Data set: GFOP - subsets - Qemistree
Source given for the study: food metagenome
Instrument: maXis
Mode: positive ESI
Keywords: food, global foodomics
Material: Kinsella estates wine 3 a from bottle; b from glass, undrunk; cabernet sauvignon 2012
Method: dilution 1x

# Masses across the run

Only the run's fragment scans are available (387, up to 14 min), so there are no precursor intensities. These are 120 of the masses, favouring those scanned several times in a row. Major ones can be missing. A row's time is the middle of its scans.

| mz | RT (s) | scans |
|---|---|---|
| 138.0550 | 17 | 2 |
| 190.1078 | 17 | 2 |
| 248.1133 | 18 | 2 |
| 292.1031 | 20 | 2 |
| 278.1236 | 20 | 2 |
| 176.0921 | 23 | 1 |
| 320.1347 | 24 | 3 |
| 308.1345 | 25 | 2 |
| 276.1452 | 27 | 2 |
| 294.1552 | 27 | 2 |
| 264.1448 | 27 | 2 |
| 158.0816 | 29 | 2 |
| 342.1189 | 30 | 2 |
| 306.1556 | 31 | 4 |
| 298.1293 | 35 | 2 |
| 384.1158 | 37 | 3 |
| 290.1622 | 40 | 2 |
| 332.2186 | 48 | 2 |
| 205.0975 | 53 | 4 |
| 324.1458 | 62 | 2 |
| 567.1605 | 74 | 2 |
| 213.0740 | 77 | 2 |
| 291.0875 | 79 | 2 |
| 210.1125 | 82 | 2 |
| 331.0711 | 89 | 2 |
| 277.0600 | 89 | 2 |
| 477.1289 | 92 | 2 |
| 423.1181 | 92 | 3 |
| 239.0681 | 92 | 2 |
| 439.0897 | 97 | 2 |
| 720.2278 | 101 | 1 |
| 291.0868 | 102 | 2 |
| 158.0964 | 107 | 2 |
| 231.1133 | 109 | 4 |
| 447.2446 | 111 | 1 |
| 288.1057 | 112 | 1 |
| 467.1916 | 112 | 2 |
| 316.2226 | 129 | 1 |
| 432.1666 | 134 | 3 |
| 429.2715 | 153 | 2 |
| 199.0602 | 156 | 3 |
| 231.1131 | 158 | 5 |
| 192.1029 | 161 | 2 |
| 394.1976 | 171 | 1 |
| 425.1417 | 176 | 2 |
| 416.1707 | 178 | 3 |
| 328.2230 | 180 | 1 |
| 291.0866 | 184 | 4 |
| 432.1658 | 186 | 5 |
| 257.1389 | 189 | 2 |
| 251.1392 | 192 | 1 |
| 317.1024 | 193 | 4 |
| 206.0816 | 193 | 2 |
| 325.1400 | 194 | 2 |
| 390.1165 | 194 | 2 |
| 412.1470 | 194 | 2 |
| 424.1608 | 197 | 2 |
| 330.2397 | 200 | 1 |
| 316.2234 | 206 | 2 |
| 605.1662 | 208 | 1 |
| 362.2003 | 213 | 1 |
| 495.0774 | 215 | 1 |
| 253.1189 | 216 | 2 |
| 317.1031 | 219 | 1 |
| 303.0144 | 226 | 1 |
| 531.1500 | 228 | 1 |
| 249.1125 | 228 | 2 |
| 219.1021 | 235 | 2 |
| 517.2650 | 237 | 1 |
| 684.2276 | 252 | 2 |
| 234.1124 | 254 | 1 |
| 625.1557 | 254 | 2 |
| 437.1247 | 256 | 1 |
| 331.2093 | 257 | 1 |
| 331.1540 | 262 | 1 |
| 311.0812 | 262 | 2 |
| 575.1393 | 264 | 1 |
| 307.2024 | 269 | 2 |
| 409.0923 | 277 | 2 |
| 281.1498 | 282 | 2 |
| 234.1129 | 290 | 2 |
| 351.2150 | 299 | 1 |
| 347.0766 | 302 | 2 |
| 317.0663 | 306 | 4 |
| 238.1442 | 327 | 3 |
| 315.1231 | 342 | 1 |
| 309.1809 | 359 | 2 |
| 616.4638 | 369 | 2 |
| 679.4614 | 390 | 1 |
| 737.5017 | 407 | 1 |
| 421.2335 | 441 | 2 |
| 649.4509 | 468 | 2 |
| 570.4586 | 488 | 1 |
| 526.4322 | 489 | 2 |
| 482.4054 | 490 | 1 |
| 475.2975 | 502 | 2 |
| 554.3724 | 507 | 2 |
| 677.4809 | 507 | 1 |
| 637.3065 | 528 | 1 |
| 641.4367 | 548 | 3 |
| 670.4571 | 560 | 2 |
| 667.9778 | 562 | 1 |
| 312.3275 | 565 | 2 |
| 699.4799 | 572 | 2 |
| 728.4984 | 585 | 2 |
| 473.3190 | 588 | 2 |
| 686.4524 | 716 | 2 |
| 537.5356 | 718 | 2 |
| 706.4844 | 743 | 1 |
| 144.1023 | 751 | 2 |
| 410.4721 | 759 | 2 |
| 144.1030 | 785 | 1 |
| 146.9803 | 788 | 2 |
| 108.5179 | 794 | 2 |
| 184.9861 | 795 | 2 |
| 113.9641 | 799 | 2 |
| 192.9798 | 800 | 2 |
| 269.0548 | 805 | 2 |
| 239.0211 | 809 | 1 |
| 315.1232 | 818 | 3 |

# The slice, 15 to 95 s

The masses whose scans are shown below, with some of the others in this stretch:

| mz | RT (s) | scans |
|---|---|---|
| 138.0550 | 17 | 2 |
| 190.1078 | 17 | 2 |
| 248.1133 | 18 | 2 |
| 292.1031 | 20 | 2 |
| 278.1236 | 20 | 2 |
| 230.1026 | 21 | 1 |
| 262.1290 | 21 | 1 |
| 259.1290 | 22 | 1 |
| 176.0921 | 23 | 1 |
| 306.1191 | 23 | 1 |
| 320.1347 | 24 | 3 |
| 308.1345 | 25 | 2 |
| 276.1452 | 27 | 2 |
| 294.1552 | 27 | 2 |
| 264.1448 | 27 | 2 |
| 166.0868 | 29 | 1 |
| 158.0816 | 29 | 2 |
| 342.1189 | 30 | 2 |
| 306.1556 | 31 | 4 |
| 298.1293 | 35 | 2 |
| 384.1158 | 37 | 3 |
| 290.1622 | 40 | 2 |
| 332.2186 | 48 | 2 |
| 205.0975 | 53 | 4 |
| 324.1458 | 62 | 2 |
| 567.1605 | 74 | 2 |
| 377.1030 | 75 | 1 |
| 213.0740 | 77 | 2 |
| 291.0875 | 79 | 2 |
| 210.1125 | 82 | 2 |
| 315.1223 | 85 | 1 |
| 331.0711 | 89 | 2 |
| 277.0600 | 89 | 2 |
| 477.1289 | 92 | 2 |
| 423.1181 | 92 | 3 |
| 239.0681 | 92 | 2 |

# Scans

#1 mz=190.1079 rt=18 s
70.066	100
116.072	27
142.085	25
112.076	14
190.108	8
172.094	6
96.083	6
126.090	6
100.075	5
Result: Ion formula probably C8H16NO4+. Confidence 0.81.
Peak assignments:
70.066: C4H8N+
100.075: C5H10NO+
112.076: C6H10NO+
116.072: C5H10NO2+
190.108: C8H16NO4+ precursor

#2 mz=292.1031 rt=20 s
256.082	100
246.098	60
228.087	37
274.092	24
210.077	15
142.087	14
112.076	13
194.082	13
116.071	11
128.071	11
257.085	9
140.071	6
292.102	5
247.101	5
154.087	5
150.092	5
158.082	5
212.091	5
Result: The ion is C11H18NO8+. Confidence 1.00.
Peak assignments:
112.076: C6H10NO+
116.071: C5H10NO2+
128.071: C6H10NO2+
140.071: C7H10NO2+
142.087: C7H12NO2+
150.092: C9H12NO+
154.087: C8H12NO2+
158.082: C7H12NO3+
194.082: C10H12NO3+
210.077: C10H12NO4+
212.091: C10H14NO4+
228.087: C10H14NO5+
246.098: C10H16NO6+
256.082: C11H14NO6+
274.092: C11H16NO7+
292.102: C11H18NO8+ precursor

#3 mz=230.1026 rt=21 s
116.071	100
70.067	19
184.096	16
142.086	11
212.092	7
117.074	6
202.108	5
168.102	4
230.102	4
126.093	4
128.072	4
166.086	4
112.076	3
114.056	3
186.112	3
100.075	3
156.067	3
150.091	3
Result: The ion is C10H16NO5+. Confidence 0.99. Likely class: Carboxylic acids and derivatives.
Peak assignments:
116.071: C5H10NO2+
142.086: C7H12NO2+
168.102: C9H14NO2+
184.096: C9H14NO3+
202.108: C9H16NO4+
212.092: C10H14NO4+
230.102: C10H16NO5+ precursor

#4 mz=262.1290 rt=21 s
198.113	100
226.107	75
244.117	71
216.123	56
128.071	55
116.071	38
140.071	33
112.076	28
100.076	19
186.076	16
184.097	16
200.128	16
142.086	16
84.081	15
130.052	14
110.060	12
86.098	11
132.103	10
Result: The ion is C11H20NO6+. Confidence 0.99. Likely class: Carboxylic acids and derivatives.
Peak assignments:
84.081: C5H10N+
100.076: C5H10NO+
110.060: C6H8NO+
112.076: C6H10NO+
116.071: C5H10NO2+
128.071: C6H10NO2+
140.071: C7H10NO2+
142.086: C7H12NO2+
184.097: C9H14NO3+
186.076: C8H12NO4+
198.113: C10H16NO3+
200.128: C10H18NO3+
216.123: C10H18NO4+
226.107: C11H16NO4+

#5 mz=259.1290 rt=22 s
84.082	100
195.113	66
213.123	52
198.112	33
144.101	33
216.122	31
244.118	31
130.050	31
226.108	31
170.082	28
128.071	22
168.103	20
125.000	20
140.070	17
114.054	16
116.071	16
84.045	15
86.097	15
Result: Ion C11H19N2O5+, likely [M+H]+ of C11H18N2O5; structure open. Confidence 0.96. Likely class: Carboxylic acids and derivatives.
Possible structures for C11H18N2O5 [M+H]+ (probability):
gamma-L-Glutamyl-L-pipecolic acid, NC(CCC(=O)N1CCCCC1C(=O)O)C(=O)O, p=9%
Pyrosaccharopine, NC(CCCCN1C(=O)CCC1C(=O)O)C(=O)O, p=5%
something else, p=86%
Peak assignments:
84.045: C4H6NO+
84.082: C5H10N+
86.097: C5H12N+
114.054: C5H8NO2+
116.071: C5H10NO2+
128.071: C6H10NO2+
130.050: C5H8NO3+
140.070: C7H10NO2+
144.101: C7H14NO2+
168.103: C9H14NO2+
170.082: C8H12NO3+
195.113: C10H15N2O2+
198.112: C10H16NO3+
213.123: C10H17N2O3+

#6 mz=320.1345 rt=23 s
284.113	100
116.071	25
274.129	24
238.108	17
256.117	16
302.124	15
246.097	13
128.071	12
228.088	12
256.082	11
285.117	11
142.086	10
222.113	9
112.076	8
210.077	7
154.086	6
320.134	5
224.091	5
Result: The ion is C13H22NO8+. Confidence 1.00. Likely class: Carboxylic acids and derivatives.
Peak assignments:
112.076: C6H10NO+
116.071: C5H10NO2+
128.071: C6H10NO2+
142.086: C7H12NO2+
154.086: C8H12NO2+
210.077: C10H12NO4+
222.113: C12H16NO3+
224.091: C11H14NO4+
228.088: C10H14NO5+
238.108: C12H16NO4+
246.097: C10H16NO6+
256.082: C11H14NO6+
274.129: C12H20NO6+
284.113: C13H18NO6+
302.124: C13H20NO7+
320.134: C13H22NO8+ precursor

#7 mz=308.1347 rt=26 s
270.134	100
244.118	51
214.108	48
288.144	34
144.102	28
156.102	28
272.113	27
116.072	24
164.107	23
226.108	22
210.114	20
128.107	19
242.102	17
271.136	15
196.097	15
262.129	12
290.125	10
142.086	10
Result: Ion C12H22NO8+, likely [M+H]+ of C12H21NO8; structure open. Confidence 0.97. Likely class: Carboxylic acids and derivatives.
Possible structures for C12H21NO8 [M+H]+ (probability):
CC(C)CC(NC(=O)C(O)C(O)C(O)C(O)C=O)C(=O)O (in silico), p=5%
CC(C)CC(NC(=O)C1OC(O)C(O)C(O)C1O)C(=O)O (in silico), p=5%
something else, p=90%
Peak assignments:
116.072: C5H10NO2+
128.107: C7H14NO+
142.086: C7H12NO2+
144.102: C7H14NO2+
156.102: C8H14NO2+
164.107: C10H14NO+
196.097: C10H14NO3+
210.114: C11H16NO3+
214.108: C10H16NO4+
226.108: C11H16NO4+
242.102: C11H16NO5+
244.118: C11H18NO5+
262.129: C11H20NO6+
272.113: C12H18NO6+
290.125: C12H20NO7+

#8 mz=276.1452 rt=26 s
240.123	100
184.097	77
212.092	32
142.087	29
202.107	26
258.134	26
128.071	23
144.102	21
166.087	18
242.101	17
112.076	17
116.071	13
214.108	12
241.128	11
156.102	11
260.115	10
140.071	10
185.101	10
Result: Ion C12H22NO6+, likely [M+H]+ of C12H21NO6; structure open. Confidence 0.82.
Peak assignments:
112.076: C6H10NO+
116.071: C5H10NO2+
128.071: C6H10NO2+
140.071: C7H10NO2+
142.087: C7H12NO2+
144.102: C7H14NO2+
156.102: C8H14NO2+
166.087: C9H12NO2+
184.097: C9H14NO3+
202.107: C9H16NO4+
212.092: C10H14NO4+
214.108: C10H16NO4+
240.123: C12H18NO4+
258.134: C12H20NO5+

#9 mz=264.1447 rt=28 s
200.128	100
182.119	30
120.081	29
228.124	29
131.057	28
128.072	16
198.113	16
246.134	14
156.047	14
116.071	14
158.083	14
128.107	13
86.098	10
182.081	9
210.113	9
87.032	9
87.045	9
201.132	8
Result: Ion C11H22NO6+, likely [M+H]+ of C11H21NO6; structure open. Confidence 0.95.
Possible structures for C11H21NO6 [M+H]+ (probability):
CC(C)CC(NCC(=O)C(O)C(O)CO)C(=O)O, p=7%
CC(C)CC(NC(C=O)C(O)C(O)CO)C(=O)O (in silico), p=5%
something else, p=88%
Peak assignments:
86.098: C5H12N+
116.071: C5H10NO2+
120.081: C8H10N+
128.072: C6H10NO2+
128.107: C7H14NO+
182.081: C9H12NO3+
182.119: C10H16NO2+
198.113: C10H16NO3+
200.128: C10H18NO3+
210.113: C11H16NO3+
228.124: C11H18NO4+
246.134: C11H20NO5+

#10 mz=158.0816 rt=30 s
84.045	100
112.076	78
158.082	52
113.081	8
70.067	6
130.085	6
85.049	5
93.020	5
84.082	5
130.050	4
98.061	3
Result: The ion is C7H12NO3+. Confidence 1.00.
Possible structures for C7H11NO3 [M+H]+ (probability):
1-ethyl-5-oxopyrrolidine-2-carboxylic acid, CCN1C(=O)CCC1C(=O)O, p=13%
something else, p=87%
Peak assignments:
84.045: C4H6NO+
84.082: C5H10N+
112.076: C6H10NO+
130.050: C5H8NO3+
158.082: C7H12NO3+ precursor

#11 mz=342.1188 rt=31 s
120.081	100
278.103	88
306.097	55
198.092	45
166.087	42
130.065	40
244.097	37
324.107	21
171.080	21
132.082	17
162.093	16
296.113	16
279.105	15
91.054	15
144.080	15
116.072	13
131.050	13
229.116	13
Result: Ion C15H20NO8+, likely [M+H]+ of C15H19NO8; structure open. Confidence 0.98. Likely class: Carboxylic acids and derivatives.
Possible structures for C15H19NO8 [M+H]+ (probability):
O=C(O)C(Cc1ccccc1)NCC(=O)C(O)C(O)C(O)C(=O)O, p=13%
O=C(O)C(Cc1ccccc1)NC(=O)C1OC(O)C(O)C(O)C1O (in silico), p=11%
something else, p=76%
Peak assignments:
91.054: C7H7+
116.072: C5H10NO2+
120.081: C8H10N+
130.065: C9H8N+
131.050: C9H7O+
166.087: C9H12NO2+
171.080: C12H11O+
198.092: C13H12NO+
244.097: C14H14NO3+
278.103: C14H16NO5+
296.113: C14H18NO6+
306.097: C15H16NO6+

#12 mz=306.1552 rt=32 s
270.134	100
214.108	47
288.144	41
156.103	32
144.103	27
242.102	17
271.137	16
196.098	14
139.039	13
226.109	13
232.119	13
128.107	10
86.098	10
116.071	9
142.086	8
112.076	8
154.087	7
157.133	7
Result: Ion C13H24NO7+, likely [M+H]+ of C13H23NO7; structure open. Confidence 0.96. Likely class: Carboxylic acids and derivatives.
Possible structures for C13H23NO7 [M+H]+ (probability):
CCOC(=O)C1CCCN1CC(=O)C(O)C(O)C(O)CO (in silico), p=15%
CCOC(=O)C1CCCN1CC1(O)OC(CO)C(O)C1O (in silico), p=3%
CCOC(=O)C1CCCN1CC1(O)OCC(O)C(O)C1O (in silico), p=3%
something else, p=79%
Peak assignments:
112.076: C6H10NO+
116.071: C5H10NO2+
128.107: C7H14NO+
139.039: C7H7O3+
142.086: C7H12NO2+
144.103: C7H14NO2+
154.087: C8H12NO2+
156.103: C8H14NO2+
196.098: C10H14NO3+
214.108: C10H16NO4+
232.119: C10H18NO5+
242.102: C11H16NO5+
270.134: C13H20NO5+
288.144: C13H22NO6+

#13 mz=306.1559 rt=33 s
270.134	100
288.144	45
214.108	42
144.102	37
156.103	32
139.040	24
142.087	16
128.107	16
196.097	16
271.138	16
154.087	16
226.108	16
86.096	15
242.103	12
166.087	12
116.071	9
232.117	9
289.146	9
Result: Ion C13H24NO7+, likely [M+H]+ of C13H23NO7; structure open. Confidence 0.77.
Peak assignments:
86.096: C5H12N+
116.071: C5H10NO2+
128.107: C7H14NO+
139.040: C7H7O3+
142.087: C7H12NO2+
144.102: C7H14NO2+
154.087: C8H12NO2+
156.103: C8H14NO2+
166.087: C9H12NO2+
196.097: C10H14NO3+
214.108: C10H16NO4+
226.108: C11H16NO4+
242.103: C11H16NO5+
270.134: C13H20NO5+
288.144: C13H22NO6+

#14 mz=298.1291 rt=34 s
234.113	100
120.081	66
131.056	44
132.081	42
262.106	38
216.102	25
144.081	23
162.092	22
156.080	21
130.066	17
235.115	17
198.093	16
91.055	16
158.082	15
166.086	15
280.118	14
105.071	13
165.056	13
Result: Ion C14H20NO6+, likely [M+H]+ of C14H19NO6; structure open. Confidence 0.96. Likely class: Carboxylic acids and derivatives.
Possible structures for C14H19NO6 [M+H]+ (probability):
O=C(O)C(Cc1ccccc1)NCC1(O)OCC(O)C1O, p=28%
O=CC(NC(Cc1ccccc1)C(=O)O)C(O)C(O)CO (in silico), p=5%
O=C(O)C(Cc1ccccc1)N=CC(O)C(O)C(O)CO (in silico), p=3%
something else, p=64%
Peak assignments:
105.071: C8H9+
120.081: C8H10N+
130.066: C9H8N+
132.081: C9H10N+
144.081: C10H10N+
158.082: C7H12NO3+
162.092: C10H12NO+
166.086: C9H12NO2+
216.102: C13H14NO2+
234.113: C13H16NO3+
280.118: C14H18NO5+

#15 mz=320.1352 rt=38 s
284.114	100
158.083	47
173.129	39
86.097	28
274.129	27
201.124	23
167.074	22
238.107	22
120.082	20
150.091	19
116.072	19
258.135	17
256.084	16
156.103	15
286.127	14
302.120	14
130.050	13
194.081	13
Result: Ion formula probably C13H22NO8+. A better scan would help confirm this. Confidence 0.55.
Peak assignments:
86.097: C5H12N+
120.082: C8H10N+
130.050: C5H8NO3+
150.091: C9H12NO+
156.103: C8H14NO2+
167.074: C12H9N+•
194.081: C10H12NO3+
274.129: C12H20NO6+
284.114: C13H18NO6+

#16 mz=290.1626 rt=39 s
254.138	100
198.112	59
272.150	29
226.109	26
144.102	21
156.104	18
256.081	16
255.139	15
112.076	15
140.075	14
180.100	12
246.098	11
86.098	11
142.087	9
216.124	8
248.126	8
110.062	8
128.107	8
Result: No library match. Formula: undetermined. Fragments with one fitting formula: 144.102 C7H14NO2+, 142.087 C7H12NO2+, 128.107 C7H14NO+, 112.076 C6H10NO+.

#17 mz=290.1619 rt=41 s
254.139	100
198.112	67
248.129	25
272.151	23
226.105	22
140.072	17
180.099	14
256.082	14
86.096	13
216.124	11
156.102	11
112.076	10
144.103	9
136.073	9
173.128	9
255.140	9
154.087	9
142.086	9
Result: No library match. Formula: undetermined. Neutral losses: H2O to 272.151. Fragments with one fitting formula: 144.103 C7H14NO2+, 112.076 C6H10NO+, 86.096 C5H12N+.

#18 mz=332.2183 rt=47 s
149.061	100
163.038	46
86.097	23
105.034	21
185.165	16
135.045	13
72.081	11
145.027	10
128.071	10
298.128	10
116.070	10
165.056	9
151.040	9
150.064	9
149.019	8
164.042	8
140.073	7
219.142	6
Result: Ion C15H30N3O5+, likely [M+H]+ of C15H29N3O5; structure open. Confidence 0.72.
Peak assignments:
72.081: C4H10N+
86.097: C5H12N+
105.034: C7H5O+
116.070: C5H10NO2+
128.071: C6H10NO2+
135.045: C8H7O2+
149.019: C3H5N2O5+
149.061: C9H9O2+
151.040: C8H7O3+
163.038: C9H7O3+
165.056: C9H9O3+
185.165: C10H21N2O+

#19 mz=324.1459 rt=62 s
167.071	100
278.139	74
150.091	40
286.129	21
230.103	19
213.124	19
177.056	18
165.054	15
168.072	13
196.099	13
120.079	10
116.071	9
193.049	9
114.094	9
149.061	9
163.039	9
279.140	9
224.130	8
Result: Ion formula probably C16H22NO6+. Confidence 0.64.
Peak assignments:
116.071: C5H10NO2+
150.091: C9H12NO+
163.039: C9H7O3+
167.071: C9H11O3+
193.049: C10H9O4+
230.103: C10H16NO5+
278.139: C15H20NO4+
286.129: C13H20NO6+

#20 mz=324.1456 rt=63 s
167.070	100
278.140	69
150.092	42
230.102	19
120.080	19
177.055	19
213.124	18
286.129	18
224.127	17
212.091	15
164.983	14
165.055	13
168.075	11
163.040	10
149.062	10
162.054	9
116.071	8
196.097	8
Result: Ion formula probably C16H22NO6+. Confidence 0.64.
Peak assignments:
116.071: C5H10NO2+
150.092: C9H12NO+
163.040: C9H7O3+
165.055: C9H9O3+
167.070: C9H11O3+
177.055: C10H9O3+
196.097: C10H14NO3+
230.102: C10H16NO5+
286.129: C13H20NO6+

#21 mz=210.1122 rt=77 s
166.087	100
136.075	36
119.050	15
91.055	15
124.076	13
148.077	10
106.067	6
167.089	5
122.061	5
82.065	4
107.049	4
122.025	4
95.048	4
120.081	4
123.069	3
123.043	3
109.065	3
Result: Ion formula probably C11H16NO3+. Confidence 0.55.
Peak assignments:
91.055: C7H7+
119.050: C8H7O+
122.061: C7H8NO+
124.076: C7H10NO+
148.077: C9H10NO+
166.087: C9H12NO2+

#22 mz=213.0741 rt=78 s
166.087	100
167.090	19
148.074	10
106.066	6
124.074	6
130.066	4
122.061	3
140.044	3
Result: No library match. Formula: undetermined. Fragments with one fitting formula: 106.066 C7H8N+.

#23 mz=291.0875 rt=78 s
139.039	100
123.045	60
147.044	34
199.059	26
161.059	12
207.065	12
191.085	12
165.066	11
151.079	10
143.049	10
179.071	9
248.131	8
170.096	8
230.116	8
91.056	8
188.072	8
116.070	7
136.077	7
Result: Tentatively epicatechin, Oc1cc(O)c2c(c1)OC(c1ccc(O)c(O)c1)C(O)C2 (C15H14O6, [M+H]+). Confidence 0.56. Likely class: Flavonoids.
Possible structures for C15H14O6 [M+H]+ (probability):
epicatechin, Oc1cc(O)c2c(c1)OC(c1ccc(O)c(O)c1)C(O)C2, p=56%
3`,4,4`,5,7-Pentahydroxyflavan, Oc1cc(O)c2c(c1)OC(c1ccc(O)c(O)c1)CC2O, p=8%
something else, p=36%
Peak assignments:
123.045: C7H7O2+
139.039: C7H7O3+
143.049: C10H7O+
147.044: C9H7O2+
161.059: C10H9O2+
179.071: C10H11O3+
207.065: C11H11O4+

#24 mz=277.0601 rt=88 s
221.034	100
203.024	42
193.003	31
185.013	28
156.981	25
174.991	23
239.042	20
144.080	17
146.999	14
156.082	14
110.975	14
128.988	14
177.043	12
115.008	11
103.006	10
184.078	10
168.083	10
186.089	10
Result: Likely metal adduct ion. Confidence 0.82.

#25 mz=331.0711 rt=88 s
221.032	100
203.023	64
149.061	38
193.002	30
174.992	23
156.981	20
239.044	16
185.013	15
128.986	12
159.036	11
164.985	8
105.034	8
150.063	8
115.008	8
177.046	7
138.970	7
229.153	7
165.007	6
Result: Probably not a sample metabolite as such: calcium adduct ion, CaC12H19O8+. Confidence 0.59.

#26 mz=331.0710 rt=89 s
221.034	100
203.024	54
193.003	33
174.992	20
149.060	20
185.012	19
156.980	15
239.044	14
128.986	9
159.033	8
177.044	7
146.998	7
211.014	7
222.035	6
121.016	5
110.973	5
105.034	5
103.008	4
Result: Probably not a sample metabolite as such: calcium adduct ion, CaC12H19O8+. Confidence 0.59.

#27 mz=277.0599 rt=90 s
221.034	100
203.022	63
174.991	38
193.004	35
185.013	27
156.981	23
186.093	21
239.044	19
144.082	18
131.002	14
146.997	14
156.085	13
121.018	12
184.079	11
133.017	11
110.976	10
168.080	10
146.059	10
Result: Likely metal adduct ion. Confidence 0.82.

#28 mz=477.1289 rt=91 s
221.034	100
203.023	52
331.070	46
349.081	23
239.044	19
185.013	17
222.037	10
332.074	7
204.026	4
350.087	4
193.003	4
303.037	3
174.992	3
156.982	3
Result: Likely metal adduct ion. A better scan would help confirm this. Confidence 0.72.

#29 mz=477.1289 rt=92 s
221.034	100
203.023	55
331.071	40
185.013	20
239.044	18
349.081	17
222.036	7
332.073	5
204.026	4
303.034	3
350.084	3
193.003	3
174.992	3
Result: Likely metal adduct ion. Confidence 0.73.

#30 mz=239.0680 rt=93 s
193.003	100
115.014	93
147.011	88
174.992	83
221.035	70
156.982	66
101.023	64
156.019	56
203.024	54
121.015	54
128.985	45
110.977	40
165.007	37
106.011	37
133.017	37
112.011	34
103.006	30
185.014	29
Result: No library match. Formula: undetermined. Fragments with one fitting formula: 101.023 C4H5O3+.

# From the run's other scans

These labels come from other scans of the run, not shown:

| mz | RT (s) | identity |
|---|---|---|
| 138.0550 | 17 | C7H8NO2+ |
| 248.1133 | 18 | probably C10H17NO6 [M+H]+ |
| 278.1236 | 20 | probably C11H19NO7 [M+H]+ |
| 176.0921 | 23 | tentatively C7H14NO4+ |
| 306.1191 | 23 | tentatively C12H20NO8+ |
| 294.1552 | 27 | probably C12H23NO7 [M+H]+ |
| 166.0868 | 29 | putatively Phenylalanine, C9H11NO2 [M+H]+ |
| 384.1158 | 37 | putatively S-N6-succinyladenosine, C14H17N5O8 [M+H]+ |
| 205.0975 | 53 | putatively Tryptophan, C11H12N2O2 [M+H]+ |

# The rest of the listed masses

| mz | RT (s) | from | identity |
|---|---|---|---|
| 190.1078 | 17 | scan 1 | tentatively C8H16NO4+ |
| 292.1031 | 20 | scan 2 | C11H18NO8+ |
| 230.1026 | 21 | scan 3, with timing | probably [M+H-H2O]+ of the molecule that gives 248.1133 (C10H17NO6) |
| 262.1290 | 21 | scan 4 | C11H20NO6+ |
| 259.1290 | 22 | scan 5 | probably C11H18N2O5 [M+H]+ |
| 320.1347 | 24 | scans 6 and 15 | C13H22NO8+ |
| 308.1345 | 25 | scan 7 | probably C12H21NO8 [M+H]+ |
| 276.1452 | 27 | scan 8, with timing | probably [M+H-H2O]+ of the molecule that gives 294.1552 (C12H23NO7) |
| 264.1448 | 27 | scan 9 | probably C11H21NO6 [M+H]+ |
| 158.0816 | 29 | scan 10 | C7H12NO3+ |
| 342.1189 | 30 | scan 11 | probably C15H19NO8 [M+H]+ |
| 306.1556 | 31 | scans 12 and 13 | probably C13H23NO7 [M+H]+ |
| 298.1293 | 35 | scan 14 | probably C14H19NO6 [M+H]+ |
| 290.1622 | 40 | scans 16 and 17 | unlabelled |
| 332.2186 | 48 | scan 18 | probably C15H29N3O5 [M+H]+ |
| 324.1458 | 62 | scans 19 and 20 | tentatively C16H22NO6+ |
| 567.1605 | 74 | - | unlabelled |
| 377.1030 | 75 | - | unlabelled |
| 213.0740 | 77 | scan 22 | unlabelled |
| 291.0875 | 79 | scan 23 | tentatively epicatechin, C15H14O6 [M+H]+ |
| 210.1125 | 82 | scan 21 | tentatively C11H16NO3+ |
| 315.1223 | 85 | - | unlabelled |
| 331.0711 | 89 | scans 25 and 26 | probably a calcium adduct ion |
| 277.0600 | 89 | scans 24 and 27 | probably a metal adduct ion |
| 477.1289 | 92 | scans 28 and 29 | probably a metal adduct ion |
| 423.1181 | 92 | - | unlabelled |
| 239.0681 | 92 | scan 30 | unlabelled |

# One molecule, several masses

- At 18 s, 2 masses probably come from one molecule, C10H17NO6: 248.1133 [M+H]+ and 230.1026 [M+H-H2O]+.
- At 27 s, 2 masses probably come from one molecule, C12H23NO7: 294.1552 [M+H]+ and 276.1452 [M+H-H2O]+.